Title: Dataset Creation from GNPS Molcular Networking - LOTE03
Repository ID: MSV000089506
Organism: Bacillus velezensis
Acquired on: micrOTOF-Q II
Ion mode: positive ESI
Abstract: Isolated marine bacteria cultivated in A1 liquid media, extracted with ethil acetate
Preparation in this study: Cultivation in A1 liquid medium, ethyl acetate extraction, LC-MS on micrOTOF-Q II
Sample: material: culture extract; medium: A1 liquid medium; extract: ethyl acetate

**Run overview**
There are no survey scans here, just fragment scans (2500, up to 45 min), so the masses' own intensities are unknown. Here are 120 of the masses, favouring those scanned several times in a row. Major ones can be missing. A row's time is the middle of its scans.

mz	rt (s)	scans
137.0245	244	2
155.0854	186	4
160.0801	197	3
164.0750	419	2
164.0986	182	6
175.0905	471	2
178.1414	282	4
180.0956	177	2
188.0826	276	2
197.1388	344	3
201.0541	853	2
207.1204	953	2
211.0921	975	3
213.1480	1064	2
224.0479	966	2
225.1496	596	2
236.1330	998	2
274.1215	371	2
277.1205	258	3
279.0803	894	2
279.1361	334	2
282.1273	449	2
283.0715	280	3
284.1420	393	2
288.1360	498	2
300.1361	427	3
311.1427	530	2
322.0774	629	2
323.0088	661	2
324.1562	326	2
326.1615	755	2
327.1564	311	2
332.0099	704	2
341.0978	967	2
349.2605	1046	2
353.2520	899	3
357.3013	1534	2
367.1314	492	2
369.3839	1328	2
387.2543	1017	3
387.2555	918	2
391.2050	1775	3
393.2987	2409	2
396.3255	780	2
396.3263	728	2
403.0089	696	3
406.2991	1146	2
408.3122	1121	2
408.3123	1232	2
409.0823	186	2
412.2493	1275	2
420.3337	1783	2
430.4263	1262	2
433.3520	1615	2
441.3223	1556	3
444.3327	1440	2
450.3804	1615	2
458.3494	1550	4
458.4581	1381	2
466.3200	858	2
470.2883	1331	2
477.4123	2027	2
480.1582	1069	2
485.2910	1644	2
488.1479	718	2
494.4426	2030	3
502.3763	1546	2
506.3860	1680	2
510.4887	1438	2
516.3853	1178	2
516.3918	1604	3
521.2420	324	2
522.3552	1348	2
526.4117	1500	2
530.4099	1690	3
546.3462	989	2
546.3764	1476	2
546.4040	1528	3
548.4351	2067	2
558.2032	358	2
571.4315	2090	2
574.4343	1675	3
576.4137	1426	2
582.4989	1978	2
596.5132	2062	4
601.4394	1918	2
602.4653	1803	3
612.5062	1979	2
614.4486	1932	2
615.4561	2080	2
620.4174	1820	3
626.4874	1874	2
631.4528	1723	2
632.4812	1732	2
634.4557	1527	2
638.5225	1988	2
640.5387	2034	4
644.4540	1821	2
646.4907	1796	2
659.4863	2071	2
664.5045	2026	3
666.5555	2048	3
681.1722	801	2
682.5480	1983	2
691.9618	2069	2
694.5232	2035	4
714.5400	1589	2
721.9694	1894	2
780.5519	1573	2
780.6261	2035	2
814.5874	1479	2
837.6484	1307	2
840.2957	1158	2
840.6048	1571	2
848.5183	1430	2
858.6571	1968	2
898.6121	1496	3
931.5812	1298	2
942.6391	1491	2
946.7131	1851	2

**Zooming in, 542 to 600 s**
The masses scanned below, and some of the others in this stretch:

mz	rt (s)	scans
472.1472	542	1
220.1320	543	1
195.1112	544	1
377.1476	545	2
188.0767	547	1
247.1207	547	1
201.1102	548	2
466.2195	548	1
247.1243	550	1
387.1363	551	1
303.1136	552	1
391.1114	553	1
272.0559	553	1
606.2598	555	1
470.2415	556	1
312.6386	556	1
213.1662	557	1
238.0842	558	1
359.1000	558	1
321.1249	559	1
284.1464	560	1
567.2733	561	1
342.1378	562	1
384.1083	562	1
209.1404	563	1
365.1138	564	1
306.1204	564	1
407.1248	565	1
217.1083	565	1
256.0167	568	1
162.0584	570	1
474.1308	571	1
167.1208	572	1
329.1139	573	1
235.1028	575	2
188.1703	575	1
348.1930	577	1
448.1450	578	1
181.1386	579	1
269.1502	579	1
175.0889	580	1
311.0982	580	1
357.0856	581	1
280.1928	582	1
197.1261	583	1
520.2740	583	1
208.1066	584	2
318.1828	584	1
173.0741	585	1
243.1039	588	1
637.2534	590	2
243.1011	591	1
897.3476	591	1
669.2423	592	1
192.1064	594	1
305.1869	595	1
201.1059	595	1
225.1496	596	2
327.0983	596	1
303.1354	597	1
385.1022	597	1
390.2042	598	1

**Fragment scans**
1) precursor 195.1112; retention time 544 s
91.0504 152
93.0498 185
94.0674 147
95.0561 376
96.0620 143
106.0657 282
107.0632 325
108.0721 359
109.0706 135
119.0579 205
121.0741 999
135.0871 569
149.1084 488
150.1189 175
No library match. No confident formula.

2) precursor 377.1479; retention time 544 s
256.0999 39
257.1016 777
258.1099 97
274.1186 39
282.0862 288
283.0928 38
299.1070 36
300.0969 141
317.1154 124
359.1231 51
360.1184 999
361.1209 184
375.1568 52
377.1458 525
[M+H]+ of C17H20N4O6, probably Riboflavin, Cc1cc2nc3c(=O)[nH]c(=O)nc-3n(CC(O)C(O)C(O)CO)c2cc1C. Estimated probability 0.74.
Structure candidates for C17H20N4O6 [M+H]+, most likely first:
- Riboflavin, Cc1cc2nc3c(=O)[nH]c(=O)nc-3n(CC(O)C(O)C(O)CO)c2cc1C, p=74%
- Cc1cc(CC(O)C(O)C(O)CO)c2nc3[nH]c(=O)[nH]c(=O)c3nc2c1C, p=5%
- something else, p=21%
Assigned peaks:
- 377.1458: C17H21N4O6+ (precursor)
- 360.1184: C17H18N3O6+ (NH3 lost)
- 317.1154: C16H17N2O5+ (CH4N2O lost)
- 300.0969: C15H14N3O4+ (C2H7NO2 lost)
- 282.0862: C15H12N3O3+
- 258.1099: C10H16N3O5+ (C7H5NO lost)
- 257.1016: C12H17O6+ (C5H4N4 lost)

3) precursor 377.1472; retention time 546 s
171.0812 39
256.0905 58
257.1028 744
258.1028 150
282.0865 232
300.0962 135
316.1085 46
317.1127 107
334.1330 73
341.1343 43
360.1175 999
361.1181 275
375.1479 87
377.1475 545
[M+H]+ of C17H20N4O6, probably Riboflavin, Cc1cc2nc3c(=O)[nH]c(=O)nc-3n(CC(O)C(O)C(O)CO)c2cc1C. Estimated probability 0.73.
Structure candidates for C17H20N4O6 [M+H]+, most likely first:
- Riboflavin, Cc1cc2nc3c(=O)[nH]c(=O)nc-3n(CC(O)C(O)C(O)CO)c2cc1C, p=73%
- Cc1cc(CC(O)C(O)C(O)CO)c2nc3[nH]c(=O)[nH]c(=O)c3nc2c1C, p=5%
- something else, p=22%
Assigned peaks:
- 377.1475: C17H21N4O6+ (precursor)
- 360.1175: C17H18N3O6+ (NH3 lost)
- 317.1127: C16H17N2O5+ (CH4N2O lost)
- 300.0962: C15H14N3O4+ (C2H7NO2 lost)
- 282.0865: C15H12N3O3+

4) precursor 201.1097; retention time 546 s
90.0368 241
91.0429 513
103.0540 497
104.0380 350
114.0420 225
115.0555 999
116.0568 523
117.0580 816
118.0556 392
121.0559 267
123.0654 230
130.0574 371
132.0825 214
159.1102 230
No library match. No confident formula.

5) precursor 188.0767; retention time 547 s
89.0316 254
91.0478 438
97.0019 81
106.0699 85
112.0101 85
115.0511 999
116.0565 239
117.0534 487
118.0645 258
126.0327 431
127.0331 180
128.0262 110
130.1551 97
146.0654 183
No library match. No confident formula. Mass differences fit C2H2O to 146.0654.

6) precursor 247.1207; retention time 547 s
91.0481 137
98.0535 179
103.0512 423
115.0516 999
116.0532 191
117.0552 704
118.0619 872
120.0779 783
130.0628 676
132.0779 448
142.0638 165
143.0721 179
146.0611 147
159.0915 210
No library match. No confident formula. Small ions: 159.0915 C10H11N2+. Often a marker: 159.0915 (tryptophan immonium); isomers are possible.

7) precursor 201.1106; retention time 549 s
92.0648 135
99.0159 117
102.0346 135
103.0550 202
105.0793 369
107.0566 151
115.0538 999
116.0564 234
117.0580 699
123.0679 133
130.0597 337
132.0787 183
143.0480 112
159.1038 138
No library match. No confident formula.

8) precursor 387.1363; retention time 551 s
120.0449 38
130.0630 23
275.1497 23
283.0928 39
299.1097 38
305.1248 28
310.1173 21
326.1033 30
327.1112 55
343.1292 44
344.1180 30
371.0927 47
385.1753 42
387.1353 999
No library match. No confident formula.

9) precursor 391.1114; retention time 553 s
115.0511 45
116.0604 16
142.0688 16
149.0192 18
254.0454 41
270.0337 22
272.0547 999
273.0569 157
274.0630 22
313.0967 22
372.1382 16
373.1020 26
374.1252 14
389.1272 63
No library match. Formula candidates: C19H17F2N2O5+, score 0.36.

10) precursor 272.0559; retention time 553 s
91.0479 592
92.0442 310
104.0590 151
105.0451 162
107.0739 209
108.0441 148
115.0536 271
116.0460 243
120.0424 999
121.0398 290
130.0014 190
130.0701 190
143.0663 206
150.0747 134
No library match. No confident formula.

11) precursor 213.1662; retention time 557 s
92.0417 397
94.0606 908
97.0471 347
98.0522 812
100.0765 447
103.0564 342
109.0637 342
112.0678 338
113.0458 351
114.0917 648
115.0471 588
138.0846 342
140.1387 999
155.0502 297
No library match. No confident formula.

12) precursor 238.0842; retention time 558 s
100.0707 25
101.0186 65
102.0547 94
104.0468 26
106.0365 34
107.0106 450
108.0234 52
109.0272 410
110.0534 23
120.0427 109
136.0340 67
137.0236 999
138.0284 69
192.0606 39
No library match. Formula candidates: C10H12N3O4+, score 0.36. Small ions: 102.0547 C4H8NO2+.

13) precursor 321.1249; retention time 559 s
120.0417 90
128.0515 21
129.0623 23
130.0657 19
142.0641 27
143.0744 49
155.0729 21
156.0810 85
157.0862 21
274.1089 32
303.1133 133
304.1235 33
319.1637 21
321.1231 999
C19H17N2O3+; most likely C19H16N2O3 as [M+H]+. No structure assigned. Estimated probability 0.89.
Structure candidates for C19H16N2O3 [M+H]+, most likely first:
- 2-(3-isoquinolin-7-ylpropanoylamino)benzoic acid, O=C(CCc1ccc2ccncc2c1)Nc1ccccc1C(=O)O, p=5%
- 2-(3-isoquinolin-6-ylpropanoylamino)benzoic acid, O=C(CCc1ccc2cnccc2c1)Nc1ccccc1C(=O)O, p=5%
- 2-[4-(4-hydroxyanilino)anilino]benzoic acid, O=C(O)c1ccccc1Nc1ccc(Nc2ccc(O)cc2)cc1, p=3%
- something else, p=87%
Assigned peaks:
- 321.1231: C19H17N2O3+ (precursor)
- 303.1133: C19H15N2O2+ (H2O lost)
- 274.1089: C18H14N2O+•
- 156.0810: C11H10N+ (C8H7NO3 lost)
- 155.0729: C11H9N+•
- 143.0744: C10H9N+•
- 142.0641: C10H8N+ (C9H9NO3 lost)
- 130.0657: C9H8N+ (C10H9NO3 lost)

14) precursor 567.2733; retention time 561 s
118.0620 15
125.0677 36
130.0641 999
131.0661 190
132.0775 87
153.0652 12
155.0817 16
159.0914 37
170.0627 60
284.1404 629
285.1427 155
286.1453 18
Composition C32H35N6O4+; not identified further. Estimated probability 1.00.
Assigned peaks:
- 284.1404: C16H18N3O2+
- 132.0775: C4H10N3O2+
- 130.0641: C9H8N+

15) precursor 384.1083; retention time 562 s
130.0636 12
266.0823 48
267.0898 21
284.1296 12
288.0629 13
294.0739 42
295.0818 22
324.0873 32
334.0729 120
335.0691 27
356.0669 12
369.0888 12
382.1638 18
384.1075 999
Tentative composition C20H18NO7+. Estimated probability 0.69.
Assigned peaks:
- 384.1075: C20H18NO7+ (precursor)
- 334.0729: C19H12NO5+
- 324.0873: C18H14NO5+ (C2H4O2 lost)
- 295.0818: C14H15O7+ (C6H3N lost)
- 294.0739: C14H14O7+•
- 288.0629: C15H12O6+•
- 284.1296: C17H18NO3+ (C3O4 lost)
- 267.0898: C16H13NO3+•
- 266.0823: C16H12NO3+ (C4H6O4 lost)

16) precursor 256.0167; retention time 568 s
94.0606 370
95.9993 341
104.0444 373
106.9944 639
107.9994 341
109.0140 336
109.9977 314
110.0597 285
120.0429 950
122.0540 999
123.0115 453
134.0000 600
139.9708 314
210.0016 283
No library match. No confident formula.

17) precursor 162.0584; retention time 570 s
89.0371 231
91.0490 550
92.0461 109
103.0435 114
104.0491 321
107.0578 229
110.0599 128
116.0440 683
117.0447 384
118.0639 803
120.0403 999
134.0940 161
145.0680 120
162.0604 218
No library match. No confident formula.

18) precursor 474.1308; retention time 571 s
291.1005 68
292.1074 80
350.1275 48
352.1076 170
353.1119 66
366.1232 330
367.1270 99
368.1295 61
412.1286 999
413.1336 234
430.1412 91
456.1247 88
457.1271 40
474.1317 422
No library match. No confident formula.

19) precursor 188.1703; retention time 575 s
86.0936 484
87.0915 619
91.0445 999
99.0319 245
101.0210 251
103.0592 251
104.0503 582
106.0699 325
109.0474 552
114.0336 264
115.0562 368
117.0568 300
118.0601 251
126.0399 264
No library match. No confident formula.

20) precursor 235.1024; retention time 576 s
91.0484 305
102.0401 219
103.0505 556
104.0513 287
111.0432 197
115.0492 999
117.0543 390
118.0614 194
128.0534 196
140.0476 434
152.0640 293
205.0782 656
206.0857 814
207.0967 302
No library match. No confident formula. Small ions: 115.0492 C4H7N2O2+.

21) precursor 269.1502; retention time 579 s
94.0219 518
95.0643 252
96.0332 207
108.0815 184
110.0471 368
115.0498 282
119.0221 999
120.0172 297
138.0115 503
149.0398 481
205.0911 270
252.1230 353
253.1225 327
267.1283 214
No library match. No confident formula. Mass differences fit NH3 to 252.1230. Small ions: 115.0498 C4H7N2O2+, 108.0815 C7H10N+.

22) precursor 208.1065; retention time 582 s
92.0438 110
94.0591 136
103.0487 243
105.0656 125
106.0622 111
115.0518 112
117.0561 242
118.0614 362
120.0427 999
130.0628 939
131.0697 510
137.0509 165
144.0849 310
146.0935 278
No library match. No confident formula. Small ions: 105.0656 C3H9N2O2+.

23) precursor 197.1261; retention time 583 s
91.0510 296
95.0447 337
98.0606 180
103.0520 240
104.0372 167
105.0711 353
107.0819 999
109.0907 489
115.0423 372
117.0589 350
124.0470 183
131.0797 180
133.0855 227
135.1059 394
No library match. No confident formula.

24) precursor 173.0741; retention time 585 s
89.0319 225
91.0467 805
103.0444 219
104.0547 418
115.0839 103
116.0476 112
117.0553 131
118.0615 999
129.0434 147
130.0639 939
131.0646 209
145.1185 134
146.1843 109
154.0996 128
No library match. No confident formula.

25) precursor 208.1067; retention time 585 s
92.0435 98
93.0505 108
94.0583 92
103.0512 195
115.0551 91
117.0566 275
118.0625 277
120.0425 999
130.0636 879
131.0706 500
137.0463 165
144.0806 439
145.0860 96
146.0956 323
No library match. No confident formula.

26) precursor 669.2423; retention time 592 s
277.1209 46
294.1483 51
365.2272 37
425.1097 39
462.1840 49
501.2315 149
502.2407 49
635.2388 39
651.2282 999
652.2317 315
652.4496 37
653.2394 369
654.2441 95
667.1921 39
Ion C32H40ClF2N2O9+; neutral C32H39ClF2N2O9, RDBE 13; structure open.
Assigned peaks:
- 651.2282: C32H38ClF2N2O8+ (H2O lost)

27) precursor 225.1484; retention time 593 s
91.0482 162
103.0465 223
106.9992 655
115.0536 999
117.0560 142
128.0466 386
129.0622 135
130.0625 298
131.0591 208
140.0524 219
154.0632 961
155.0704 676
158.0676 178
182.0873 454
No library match. Formula candidates: C13H21O3+, score 0.28.

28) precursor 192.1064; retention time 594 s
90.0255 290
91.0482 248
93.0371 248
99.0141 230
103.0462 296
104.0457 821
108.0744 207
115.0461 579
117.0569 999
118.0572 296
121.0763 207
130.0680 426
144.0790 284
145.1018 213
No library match. No confident formula.

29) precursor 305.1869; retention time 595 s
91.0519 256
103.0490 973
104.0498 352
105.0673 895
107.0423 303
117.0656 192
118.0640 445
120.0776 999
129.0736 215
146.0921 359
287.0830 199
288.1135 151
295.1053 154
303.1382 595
Tentative composition C17H25N2O3+.

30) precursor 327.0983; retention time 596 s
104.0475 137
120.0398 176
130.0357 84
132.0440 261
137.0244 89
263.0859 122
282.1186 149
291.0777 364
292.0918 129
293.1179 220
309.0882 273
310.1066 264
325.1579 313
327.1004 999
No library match. No confident formula. Mass differences fit H2O to 309.0882, 2 H2O to 291.0777.

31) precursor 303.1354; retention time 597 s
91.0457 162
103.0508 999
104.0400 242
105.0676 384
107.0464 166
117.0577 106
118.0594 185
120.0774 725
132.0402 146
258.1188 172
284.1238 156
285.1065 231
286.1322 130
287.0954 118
C16H19N2O4+; most likely C16H18N2O4 as [M+H]+. No structure assigned. Estimated probability 0.80.
Assigned peaks:
- 286.1322: C16H18N2O3+•
- 117.0577: C8H7N+•
- 107.0464: C2H7N2O3+ (C14H12O lost)
- 103.0508: C3H7N2O2+

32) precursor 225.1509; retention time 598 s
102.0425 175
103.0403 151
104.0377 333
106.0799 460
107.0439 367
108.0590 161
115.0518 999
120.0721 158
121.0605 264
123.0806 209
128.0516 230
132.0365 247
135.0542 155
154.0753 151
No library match. No confident formula.

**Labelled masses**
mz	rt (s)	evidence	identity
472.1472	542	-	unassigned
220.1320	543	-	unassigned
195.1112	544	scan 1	unassigned
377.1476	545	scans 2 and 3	likely Riboflavin, C17H20N4O6 [M+H]+
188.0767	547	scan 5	unassigned
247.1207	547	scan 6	unassigned
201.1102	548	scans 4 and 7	unassigned
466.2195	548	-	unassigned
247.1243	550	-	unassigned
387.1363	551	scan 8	unassigned
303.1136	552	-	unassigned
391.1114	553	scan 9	unassigned
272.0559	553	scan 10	unassigned
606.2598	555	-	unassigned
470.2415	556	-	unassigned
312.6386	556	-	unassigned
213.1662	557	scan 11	unassigned
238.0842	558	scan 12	unassigned
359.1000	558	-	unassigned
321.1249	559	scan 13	probably C19H16N2O3 [M+H]+
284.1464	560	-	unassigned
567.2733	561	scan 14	C32H35N6O4+
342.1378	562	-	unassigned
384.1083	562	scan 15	tentatively C20H18NO7+
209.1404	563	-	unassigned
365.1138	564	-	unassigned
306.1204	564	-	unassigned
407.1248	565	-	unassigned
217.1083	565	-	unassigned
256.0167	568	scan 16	unassigned
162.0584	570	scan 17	unassigned
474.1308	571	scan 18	unassigned
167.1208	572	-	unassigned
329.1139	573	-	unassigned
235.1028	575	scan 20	unassigned
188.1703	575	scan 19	unassigned
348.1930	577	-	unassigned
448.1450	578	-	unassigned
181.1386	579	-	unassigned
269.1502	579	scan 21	unassigned
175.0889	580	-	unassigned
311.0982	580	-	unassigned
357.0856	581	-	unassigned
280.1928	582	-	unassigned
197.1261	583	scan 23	unassigned
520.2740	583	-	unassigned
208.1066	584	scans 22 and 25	unassigned
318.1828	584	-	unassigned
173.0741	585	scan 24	unassigned
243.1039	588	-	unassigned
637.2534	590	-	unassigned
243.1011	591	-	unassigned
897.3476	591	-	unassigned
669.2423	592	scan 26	C32H40ClF2N2O9+
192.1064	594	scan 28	unassigned
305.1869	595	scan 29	tentatively C17H25N2O3+
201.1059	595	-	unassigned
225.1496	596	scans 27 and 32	unassigned
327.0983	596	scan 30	unassigned
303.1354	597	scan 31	probably C16H18N2O4 [M+H]+
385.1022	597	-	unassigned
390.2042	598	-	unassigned